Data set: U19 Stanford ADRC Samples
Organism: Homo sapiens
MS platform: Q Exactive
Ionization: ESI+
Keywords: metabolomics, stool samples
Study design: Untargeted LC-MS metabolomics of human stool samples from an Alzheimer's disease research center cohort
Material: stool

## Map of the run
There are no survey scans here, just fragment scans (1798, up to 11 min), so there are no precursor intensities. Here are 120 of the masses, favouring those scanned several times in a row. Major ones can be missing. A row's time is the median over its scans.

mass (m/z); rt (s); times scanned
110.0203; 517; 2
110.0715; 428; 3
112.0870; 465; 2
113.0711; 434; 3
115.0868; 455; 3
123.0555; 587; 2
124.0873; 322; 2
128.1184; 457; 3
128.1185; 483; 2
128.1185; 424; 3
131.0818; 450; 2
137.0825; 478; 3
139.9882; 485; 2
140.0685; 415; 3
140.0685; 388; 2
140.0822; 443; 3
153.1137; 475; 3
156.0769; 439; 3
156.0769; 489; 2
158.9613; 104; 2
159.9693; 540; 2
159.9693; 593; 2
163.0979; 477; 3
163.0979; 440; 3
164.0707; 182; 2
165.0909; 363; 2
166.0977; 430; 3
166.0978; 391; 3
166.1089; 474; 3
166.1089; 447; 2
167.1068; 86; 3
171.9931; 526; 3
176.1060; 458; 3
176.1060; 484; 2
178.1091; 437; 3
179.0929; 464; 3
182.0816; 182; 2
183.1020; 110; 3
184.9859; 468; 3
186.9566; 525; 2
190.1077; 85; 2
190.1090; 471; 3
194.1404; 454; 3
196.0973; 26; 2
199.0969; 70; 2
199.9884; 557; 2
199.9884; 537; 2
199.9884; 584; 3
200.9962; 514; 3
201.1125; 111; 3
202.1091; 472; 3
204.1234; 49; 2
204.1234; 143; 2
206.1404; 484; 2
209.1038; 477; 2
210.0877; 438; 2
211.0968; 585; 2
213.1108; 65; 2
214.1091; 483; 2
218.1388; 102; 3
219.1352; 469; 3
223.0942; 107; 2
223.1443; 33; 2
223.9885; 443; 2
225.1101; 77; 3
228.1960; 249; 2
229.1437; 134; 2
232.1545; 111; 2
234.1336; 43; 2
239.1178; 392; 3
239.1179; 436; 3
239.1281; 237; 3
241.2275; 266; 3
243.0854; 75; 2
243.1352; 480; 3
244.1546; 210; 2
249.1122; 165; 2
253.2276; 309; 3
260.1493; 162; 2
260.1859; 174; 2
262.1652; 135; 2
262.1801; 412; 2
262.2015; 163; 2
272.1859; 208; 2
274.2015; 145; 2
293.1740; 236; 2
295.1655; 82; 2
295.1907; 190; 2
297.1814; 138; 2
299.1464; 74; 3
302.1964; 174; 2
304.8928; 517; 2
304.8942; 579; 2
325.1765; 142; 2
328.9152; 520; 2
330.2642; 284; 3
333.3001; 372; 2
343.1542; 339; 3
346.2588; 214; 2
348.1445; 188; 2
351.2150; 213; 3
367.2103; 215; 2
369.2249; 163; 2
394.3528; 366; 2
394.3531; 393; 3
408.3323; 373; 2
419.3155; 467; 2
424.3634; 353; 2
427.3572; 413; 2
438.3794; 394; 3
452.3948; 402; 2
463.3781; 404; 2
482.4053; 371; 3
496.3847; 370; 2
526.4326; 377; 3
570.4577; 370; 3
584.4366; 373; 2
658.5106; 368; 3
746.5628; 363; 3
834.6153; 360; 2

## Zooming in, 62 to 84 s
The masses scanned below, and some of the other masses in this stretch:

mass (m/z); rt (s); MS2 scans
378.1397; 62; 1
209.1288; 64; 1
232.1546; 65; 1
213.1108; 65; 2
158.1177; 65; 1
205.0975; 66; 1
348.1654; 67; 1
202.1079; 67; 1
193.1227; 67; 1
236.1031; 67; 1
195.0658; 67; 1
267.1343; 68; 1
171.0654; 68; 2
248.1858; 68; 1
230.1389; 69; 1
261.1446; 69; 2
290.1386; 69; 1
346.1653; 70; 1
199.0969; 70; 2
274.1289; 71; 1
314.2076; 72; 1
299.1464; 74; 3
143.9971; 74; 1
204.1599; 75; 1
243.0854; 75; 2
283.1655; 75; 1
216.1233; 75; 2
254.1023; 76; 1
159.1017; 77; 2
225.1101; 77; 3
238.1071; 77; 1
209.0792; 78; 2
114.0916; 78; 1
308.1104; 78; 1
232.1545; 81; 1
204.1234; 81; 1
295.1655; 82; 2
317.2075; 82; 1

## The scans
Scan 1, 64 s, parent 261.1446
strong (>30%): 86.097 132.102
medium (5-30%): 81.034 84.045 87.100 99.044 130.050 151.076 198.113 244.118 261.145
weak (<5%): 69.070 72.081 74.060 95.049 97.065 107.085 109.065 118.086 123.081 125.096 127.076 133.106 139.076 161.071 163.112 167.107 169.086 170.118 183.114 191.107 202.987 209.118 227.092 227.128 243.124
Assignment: Formula C11H20N2O5, ion [M+H]+. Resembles gamma-Glutamylleucine (O=C(O)C(CC(C)C)NC(=O)CCC(N)C(=O)O) but not peak for peak; possibly an isomer.
Peaks:
  84.045 = C4H6NO+
  86.097 = C5H12N+
  130.050 = C5H8NO3+
  132.102 = C6H14NO2+
  169.086 = C9H13O3+ loss of C2H8N2O2
  170.118 = C9H16NO2+ loss of C2H5NO3
  198.113 = C10H16NO3+ loss of CH5NO2
  244.118 = C11H18NO5+ loss of NH3
  261.145 = C11H21N2O5+ precursor

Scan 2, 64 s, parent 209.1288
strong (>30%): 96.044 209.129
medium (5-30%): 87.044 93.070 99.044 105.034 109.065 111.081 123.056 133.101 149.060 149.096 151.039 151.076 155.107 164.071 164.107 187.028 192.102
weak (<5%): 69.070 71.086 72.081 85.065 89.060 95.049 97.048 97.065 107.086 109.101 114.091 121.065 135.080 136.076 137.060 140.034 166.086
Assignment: Ion formula probably C11H17N2O2+. (p = 0.79).
Peaks:
  71.086 = C5H11+
  72.081 = C4H10N+
  87.044 = C4H7O2+
  93.070 = C7H9+
  96.044 = C5H6NO+
  97.065 = C6H9O+
  99.044 = C5H7O2+
  105.034 = C7H5O+
  109.065 = C7H9O+
  111.081 = C7H11O+ loss of C4H6N2O
  123.056 = C6H7N2O+ loss of C5H10O
  133.101 = C10H13+ loss of CH4N2O2
  135.080 = C9H11O+ loss of C2H6N2O
  137.060 = C8H9O2+ loss of C3H8N2
  149.060 = C9H9O2+ loss of C2H8N2
  149.096 = C10H13O+ loss of CH4N2O
  151.076 = C9H11O2+ loss of C2H6N2
  155.107 = C9H15O2+ loss of C2H2N2
  164.071 = C9H10NO2+ loss of C2H7N
  164.107 = C10H14NO+ loss of CH3NO
  192.102 = C11H14NO2+ loss of NH3
  209.129 = C11H17N2O2+ precursor

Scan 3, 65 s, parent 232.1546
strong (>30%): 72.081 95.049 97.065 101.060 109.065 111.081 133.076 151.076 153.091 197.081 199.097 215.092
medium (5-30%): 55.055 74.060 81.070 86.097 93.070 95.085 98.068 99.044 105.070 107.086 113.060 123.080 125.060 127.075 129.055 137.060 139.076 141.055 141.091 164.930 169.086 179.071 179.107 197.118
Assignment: Composition C11H22NO4+; not identified further. (p = 1.00).
Peaks:
  55.055 = C4H7+
  81.070 = C6H9+
  93.070 = C7H9+
  95.049 = C6H7O+
  95.085 = C7H11+
  97.065 = C6H9O+
  99.044 = C5H7O2+
  101.060 = C5H9O2+
  105.070 = C8H9+
  107.086 = C8H11+
  109.065 = C7H9O+
  111.081 = C7H11O+
  113.060 = C6H9O2+
  123.080 = C8H11O+
  125.060 = C7H9O2+
  127.075 = C7H11O2+
  129.055 = C6H9O3+
  137.060 = C8H9O2+
  139.076 = C8H11O2+
  141.091 = C8H13O2+ loss of C3H9NO2
  151.076 = C9H11O2+
  153.091 = C9H13O2+
  169.086 = C9H13O3+
  179.107 = C11H15O2+ loss of 2 H2O + NH3
  197.118 = C11H17O3+ loss of H2O + NH3

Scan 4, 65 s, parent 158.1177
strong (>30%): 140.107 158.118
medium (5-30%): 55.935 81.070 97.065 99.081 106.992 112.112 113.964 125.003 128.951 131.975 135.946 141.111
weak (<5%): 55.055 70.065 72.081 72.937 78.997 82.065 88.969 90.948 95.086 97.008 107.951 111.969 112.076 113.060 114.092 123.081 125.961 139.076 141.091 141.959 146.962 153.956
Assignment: Composition C8H16NO2+; not identified further. (p = 1.00).
Peaks:
  81.070 = C6H9+ loss of C2H7NO2
  97.065 = C6H9O+ loss of C2H7NO
  99.081 = C6H11O+ loss of C2H5NO
  112.112 = C7H14N+ loss of CH2O2
  114.092 = C6H12NO+ loss of C2H4O
  140.107 = C8H14NO+ loss of H2O
  158.118 = C8H16NO2+ precursor

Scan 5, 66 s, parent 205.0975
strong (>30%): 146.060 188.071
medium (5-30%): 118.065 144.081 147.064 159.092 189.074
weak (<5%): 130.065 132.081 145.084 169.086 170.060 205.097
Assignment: Tryptophan, C11H12N2O2, [M+H]+, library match (level 2). SMILES NC(Cc1c[nH]c2ccccc12)C(=O)O The isomer O=C(O)CNCc1c[nH]c2ccccc12 fits about as well. Class: Organoheterocyclic compounds / Indoles and derivatives.
Peaks:
  118.065 = C8H8N+ loss of C3H5NO2
  130.065 = C9H8N+ loss of C2H5NO2
  132.081 = C9H10N+ loss of C2H3NO2
  144.081 = C10H10N+ loss of CH3NO2
  146.060 = C9H8NO+ loss of C2H5NO
  159.092 = C10H11N2+ loss of CH2O2
  170.060 = C11H8NO+ loss of H2O + NH3
  188.071 = C11H10NO2+ loss of NH3
  205.097 = C11H13N2O2+ precursor

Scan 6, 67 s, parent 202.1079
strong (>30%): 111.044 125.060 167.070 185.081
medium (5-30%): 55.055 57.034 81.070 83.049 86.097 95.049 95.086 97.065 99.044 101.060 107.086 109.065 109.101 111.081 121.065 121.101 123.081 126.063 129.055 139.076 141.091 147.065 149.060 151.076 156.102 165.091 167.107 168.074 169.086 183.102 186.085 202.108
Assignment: Composition C9H16NO4+; not identified further. (p = 0.99).
Peaks:
  55.055 = C4H7+
  57.034 = C3H5O+
  81.070 = C6H9+
  83.049 = C5H7O+
  95.049 = C6H7O+
  95.086 = C7H11+
  97.065 = C6H9O+
  99.044 = C5H7O2+
  101.060 = C5H9O2+
  107.086 = C8H11+ loss of CH5NO4
  109.065 = C7H9O+ loss of C2H7NO3
  109.101 = C8H13+ loss of CH3NO4
  111.044 = C6H7O2+ loss of C3H9NO2
  111.081 = C7H11O+ loss of C2H5NO3
  121.065 = C8H9O+
  123.081 = C8H11O+ loss of CH5NO3
  125.060 = C7H9O2+ loss of C2H7NO2
  129.055 = C6H9O3+ loss of C3H7NO
  139.076 = C8H11O2+ loss of CH5NO2
  141.091 = C8H13O2+ loss of CH3NO2
  147.065 = C6H11O4+ loss of C3H5N
  149.060 = C9H9O2+ loss of 2 H2O + NH3
  156.102 = C8H14NO2+ loss of CH2O2
  167.070 = C9H11O3+ loss of H2O + NH3
  185.081 = C9H13O4+ loss of NH3
  202.108 = C9H16NO4+ precursor

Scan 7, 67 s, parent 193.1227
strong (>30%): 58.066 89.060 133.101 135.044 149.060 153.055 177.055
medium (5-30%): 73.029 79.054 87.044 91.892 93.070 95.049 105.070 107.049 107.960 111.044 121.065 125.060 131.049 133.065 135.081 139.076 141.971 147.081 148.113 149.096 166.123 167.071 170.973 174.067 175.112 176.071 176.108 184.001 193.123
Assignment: C12H17O2+; most likely C12H16O2 as [M+H]+. No structure assigned. (p = 0.94).
Peaks:
  73.029 = C3H5O2+
  79.054 = C6H7+
  87.044 = C4H7O2+
  93.070 = C7H9+
  95.049 = C6H7O+ loss of C6H10O
  105.070 = C8H9+ loss of C4H8O2
  107.049 = C7H7O+ loss of C5H10O
  111.044 = C6H7O2+ loss of C6H10
  121.065 = C8H9O+ loss of C4H8O
  125.060 = C7H9O2+ loss of C5H8
  131.049 = C9H7O+
  133.065 = C9H9O+ loss of C3H8O
  133.101 = C10H13+ loss of C2H4O2
  135.044 = C8H7O2+ loss of C4H10
  135.081 = C9H11O+ loss of C3H6O
  139.076 = C8H11O2+ loss of C4H6
  147.081 = C10H11O+ loss of C2H6O
  149.060 = C9H9O2+ loss of C3H8
  149.096 = C10H13O+ loss of C2H4O
  175.112 = C12H15O+ loss of H2O
  193.123 = C12H17O2+ precursor

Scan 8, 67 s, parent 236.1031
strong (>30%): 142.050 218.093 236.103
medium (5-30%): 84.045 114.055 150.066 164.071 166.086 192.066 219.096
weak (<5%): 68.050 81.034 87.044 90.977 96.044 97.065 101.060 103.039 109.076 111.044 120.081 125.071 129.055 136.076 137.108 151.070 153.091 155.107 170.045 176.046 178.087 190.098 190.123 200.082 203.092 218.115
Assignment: C11H14N3O3+; most likely C11H13N3O3 as [M+H]+. No structure assigned. (p = 0.74).
Peaks:
  84.045 = C4H6NO+
  87.044 = C4H7O2+
  114.055 = C5H8NO2+
  120.081 = C8H10N+
  142.050 = C6H8NO3+ loss of C5H6N2
  150.066 = C7H8N3O+ loss of C4H6O2
  164.071 = C9H10NO2+ loss of C2H4N2O
  166.086 = C9H12NO2+ loss of C2H2N2O
  190.098 = C10H12N3O+ loss of CH2O2
  192.066 = C10H10NO3+ loss of CH4N2
  218.093 = C11H12N3O2+ loss of H2O
  236.103 = C11H14N3O3+ precursor
Chance of each structure for C11H13N3O3 [M+H]+:
  4-[(2-oxo-1,3-dihydrobenzimidazol-5-yl)amino]butanoic acid, O=C(O)CCCNc1ccc2[nH]c(=O)[nH]c2c1 0.17
  other 0.83

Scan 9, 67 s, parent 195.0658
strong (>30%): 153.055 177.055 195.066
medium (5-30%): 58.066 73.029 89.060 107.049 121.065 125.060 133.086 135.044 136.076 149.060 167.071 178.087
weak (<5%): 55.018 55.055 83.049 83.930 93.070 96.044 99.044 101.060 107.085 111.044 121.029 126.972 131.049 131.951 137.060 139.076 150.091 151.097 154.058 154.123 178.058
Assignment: Composition C10H11O4+; not identified further. (p = 1.00).
Peaks:
  55.018 = C3H3O+
  55.055 = C4H7+
  73.029 = C3H5O2+
  83.049 = C5H7O+
  93.070 = C7H9+
  99.044 = C5H7O2+ loss of C5H4O2
  107.049 = C7H7O+ loss of C3H4O3
  107.085 = C8H11+ loss of C2O4
  111.044 = C6H7O2+ loss of C4H4O2
  121.029 = C7H5O2+ loss of C3H6O2
  121.065 = C8H9O+ loss of C2H2O3
  125.060 = C7H9O2+ loss of C3H2O2
  131.049 = C9H7O+ loss of CH2O2 + H2O
  135.044 = C8H7O2+ loss of C2H4O2
  137.060 = C8H9O2+ loss of C2H2O2
  139.076 = C8H11O2+ loss of C2O2
  149.060 = C9H9O2+ loss of CH2O2
  153.055 = C8H9O3+ loss of C2H2O
  167.071 = C9H11O3+ loss of CO
  177.055 = C10H9O3+ loss of H2O
  195.066 = C10H11O4+ precursor

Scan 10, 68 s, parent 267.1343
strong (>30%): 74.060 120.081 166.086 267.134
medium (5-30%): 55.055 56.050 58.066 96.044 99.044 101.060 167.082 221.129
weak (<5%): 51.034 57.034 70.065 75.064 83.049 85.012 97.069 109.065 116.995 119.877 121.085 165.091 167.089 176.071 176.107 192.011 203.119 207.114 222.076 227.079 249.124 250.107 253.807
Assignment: [M+H]+ of C13H18N2O4. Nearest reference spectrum H-Thr-Phe-OH, CC(O)C(N)C(=O)NC(Cc1ccccc1)C(=O)O; the fit is partial, so an isomer is as likely. Belongs to Organic acids and derivatives / Carboxylic acids and derivatives.
Peaks:
  56.050 = C3H6N+
  57.034 = C3H5O+
  58.066 = C3H8N+
  70.065 = C4H8N+
  74.060 = C3H8NO+
  120.081 = C8H10N+
  166.086 = C9H12NO2+
  176.107 = C11H14NO+ loss of C2H5NO3
  203.119 = C12H15N2O+ loss of CH2O2 + H2O
  221.129 = C12H17N2O2+ loss of CH2O2
  249.124 = C13H17N2O3+ loss of H2O
  267.134 = C13H19N2O4+ precursor

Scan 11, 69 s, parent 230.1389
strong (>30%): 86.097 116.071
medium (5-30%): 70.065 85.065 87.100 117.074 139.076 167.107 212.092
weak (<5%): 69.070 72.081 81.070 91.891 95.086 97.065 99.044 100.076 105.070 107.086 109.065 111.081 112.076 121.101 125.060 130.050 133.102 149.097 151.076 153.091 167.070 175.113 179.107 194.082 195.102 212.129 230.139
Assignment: Composition C11H20NO4+; not identified further. (p = 1.00). Likely class: Carboxylic acids and derivatives.
Peaks:
  70.065 = C4H8N+
  72.081 = C4H10N+
  85.065 = C5H9O+
  86.097 = C5H12N+
  97.065 = C6H9O+
  116.071 = C5H10NO2+
  130.050 = C5H8NO3+
  139.076 = C8H11O2+ loss of C3H9NO2
  167.107 = C10H15O2+ loss of CH5NO2
  230.139 = C11H20NO4+ precursor

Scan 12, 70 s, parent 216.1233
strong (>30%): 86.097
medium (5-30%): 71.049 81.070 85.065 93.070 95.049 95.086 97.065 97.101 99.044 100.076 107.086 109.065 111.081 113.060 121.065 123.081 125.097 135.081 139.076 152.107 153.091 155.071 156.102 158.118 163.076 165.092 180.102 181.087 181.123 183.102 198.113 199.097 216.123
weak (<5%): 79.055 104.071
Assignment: Composition C10H18NO4+; not identified further. (p = 1.00).
Peaks:
  71.049 = C4H7O+
  79.055 = C6H7+
  81.070 = C6H9+
  85.065 = C5H9O+
  86.097 = C5H12N+
  93.070 = C7H9+
  95.049 = C6H7O+
  95.086 = C7H11+
  97.065 = C6H9O+
  97.101 = C7H13+
  99.044 = C5H7O2+
  100.076 = C5H10NO+
  104.071 = C4H10NO2+
  107.086 = C8H11+
  109.065 = C7H9O+
  111.081 = C7H11O+
  113.060 = C6H9O2+
  121.065 = C8H9O+
  123.081 = C8H11O+ loss of C2H7NO3
  125.097 = C8H13O+ loss of C2H5NO3
  135.081 = C9H11O+
  139.076 = C8H11O2+ loss of C2H7NO2
  152.107 = C9H14NO+ loss of CH2O2 + H2O
  153.091 = C9H13O2+ loss of CH5NO2
  155.071 = C8H11O3+ loss of C2H7NO
  156.102 = C8H14NO2+ loss of C2H4O2
  158.118 = C8H16NO2+ loss of C2H2O2
  163.076 = C10H11O2+ loss of 2 H2O + NH3
  180.102 = C10H14NO2+ loss of 2 H2O
  181.087 = C10H13O3+ loss of H2O + NH3
  198.113 = C10H16NO3+ loss of H2O
  199.097 = C10H15O4+ loss of NH3
  216.123 = C10H18NO4+ precursor

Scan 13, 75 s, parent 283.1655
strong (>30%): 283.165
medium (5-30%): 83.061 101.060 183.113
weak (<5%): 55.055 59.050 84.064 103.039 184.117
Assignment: Ion formula probably C14H23N2O4+. (p = 0.62).
Peaks:
  55.055 = C4H7+
  83.061 = C4H7N2+
  101.060 = C5H9O2+
  103.039 = C4H7O3+
  183.113 = C9H15N2O2+
  283.165 = C14H23N2O4+ precursor
Chance of each structure for C14H23N2O4 [M]+:
  Cc1n(CCCCC(=O)O)cc[n+]1CCCCC(=O)O (in silico) 0.16
  other 0.84

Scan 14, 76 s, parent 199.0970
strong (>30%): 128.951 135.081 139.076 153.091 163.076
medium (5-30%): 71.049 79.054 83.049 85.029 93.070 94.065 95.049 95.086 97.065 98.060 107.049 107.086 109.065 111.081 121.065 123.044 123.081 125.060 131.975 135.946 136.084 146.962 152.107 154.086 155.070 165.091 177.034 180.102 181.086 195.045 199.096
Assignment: C10H15O4+; most likely C10H14O4 as [M+H]+. No structure assigned. (p = 0.97).
Peaks:
  71.049 = C4H7O+
  79.054 = C6H7+
  83.049 = C5H7O+
  85.029 = C4H5O2+
  93.070 = C7H9+
  95.049 = C6H7O+
  95.086 = C7H11+
  97.065 = C6H9O+
  107.049 = C7H7O+ loss of C3H8O3
  107.086 = C8H11+ loss of C2H4O4
  109.065 = C7H9O+ loss of C3H6O3
  111.081 = C7H11O+ loss of C3H4O3
  121.065 = C8H9O+ loss of C2H6O3
  123.044 = C7H7O2+ loss of C3H8O2
  123.081 = C8H11O+ loss of C2H4O3
  125.060 = C7H9O2+ loss of C3H6O2
  135.081 = C9H11O+ loss of CH2O2 + H2O
  139.076 = C8H11O2+ loss of C2H4O2
  153.091 = C9H13O2+ loss of CH2O2
  155.070 = C8H11O3+ loss of C2H4O
  163.076 = C10H11O2+ loss of 2 H2O
  181.086 = C10H13O3+ loss of H2O
  199.096 = C10H15O4+ precursor

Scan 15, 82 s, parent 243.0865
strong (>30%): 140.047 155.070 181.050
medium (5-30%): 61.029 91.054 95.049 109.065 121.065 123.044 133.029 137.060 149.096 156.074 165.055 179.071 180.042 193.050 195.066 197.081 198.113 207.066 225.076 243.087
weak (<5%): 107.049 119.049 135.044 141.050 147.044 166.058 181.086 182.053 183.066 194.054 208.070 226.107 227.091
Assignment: C11H15O6+; most likely C11H14O6 as [M+H]+. No structure assigned. (p = 0.98). Likely class: Organooxygen compounds.
Peaks:
  61.029 = C2H5O2+
  91.054 = C7H7+
  95.049 = C6H7O+
  109.065 = C7H9O+
  121.065 = C8H9O+
  123.044 = C7H7O2+
  133.029 = C8H5O2+
  137.060 = C8H9O2+
  140.047 = C7H8O3+•
  155.070 = C8H11O3+ loss of C3H4O3
  165.055 = C9H9O3+ loss of C2H6O3
  179.071 = C10H11O3+ loss of CH2O2 + H2O
  181.050 = C9H9O4+ loss of C2H6O2
  193.050 = C10H9O4+
  195.066 = C10H11O4+ loss of CH4O2
  197.081 = C10H13O4+ loss of CH2O2
  207.066 = C11H11O4+ loss of 2 H2O
  225.076 = C11H13O5+ loss of H2O
  243.087 = C11H15O6+ precursor
Chance of each structure for C11H14O6 [M+H]+:
  2,3-dihydroxy-1-(4-hydroxy-3,5-dimethoxyphenyl)propan-1-one, COc1cc(C(=O)C(O)CO)cc(OC)c1O 0.48
  methyl 2-hydroxy-2-(4-hydroxy-3,5-dimethoxyphenyl)acetate, COC(=O)C(O)c1cc(OC)c(O)c(OC)c1 0.04
  other 0.48

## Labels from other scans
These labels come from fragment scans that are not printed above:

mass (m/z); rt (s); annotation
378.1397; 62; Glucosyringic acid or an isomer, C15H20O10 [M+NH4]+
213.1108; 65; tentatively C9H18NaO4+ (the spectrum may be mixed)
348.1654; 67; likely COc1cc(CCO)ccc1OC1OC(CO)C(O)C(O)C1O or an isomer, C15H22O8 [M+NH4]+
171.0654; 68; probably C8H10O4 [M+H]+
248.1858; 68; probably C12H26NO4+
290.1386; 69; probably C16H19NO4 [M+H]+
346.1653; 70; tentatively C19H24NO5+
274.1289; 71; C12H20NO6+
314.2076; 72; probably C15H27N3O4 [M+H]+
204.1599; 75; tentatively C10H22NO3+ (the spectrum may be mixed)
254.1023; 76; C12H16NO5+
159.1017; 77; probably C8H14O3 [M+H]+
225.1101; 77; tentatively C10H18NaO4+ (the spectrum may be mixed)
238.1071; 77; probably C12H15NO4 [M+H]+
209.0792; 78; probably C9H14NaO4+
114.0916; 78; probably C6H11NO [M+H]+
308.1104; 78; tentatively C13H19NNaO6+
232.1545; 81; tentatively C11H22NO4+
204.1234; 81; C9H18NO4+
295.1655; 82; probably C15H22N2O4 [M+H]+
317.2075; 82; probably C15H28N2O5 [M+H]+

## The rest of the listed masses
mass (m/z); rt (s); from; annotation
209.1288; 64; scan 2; tentatively C11H17N2O2+
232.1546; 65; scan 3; C11H22NO4+
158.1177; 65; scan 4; C8H16NO2+
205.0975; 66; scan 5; putatively Tryptophan or an isomer, C11H12N2O2 [M+H]+
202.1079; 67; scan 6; C9H16NO4+
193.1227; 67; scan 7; probably C12H16O2 [M+H]+
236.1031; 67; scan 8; probably C11H13N3O3 [M+H]+
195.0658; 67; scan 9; C10H11O4+
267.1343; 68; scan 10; tentatively H-Thr-Phe-OH or an isomer, C13H18N2O4 [M+H]+
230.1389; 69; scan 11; C11H20NO4+
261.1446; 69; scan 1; tentatively gamma-Glutamylleucine or an isomer, C11H20N2O5 [M+H]+
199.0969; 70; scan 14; probably C10H14O4 [M+H]+
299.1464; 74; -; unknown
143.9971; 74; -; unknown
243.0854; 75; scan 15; probably C11H14O6 [M+H]+
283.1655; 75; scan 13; tentatively C14H23N2O4+
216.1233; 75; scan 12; C10H18NO4+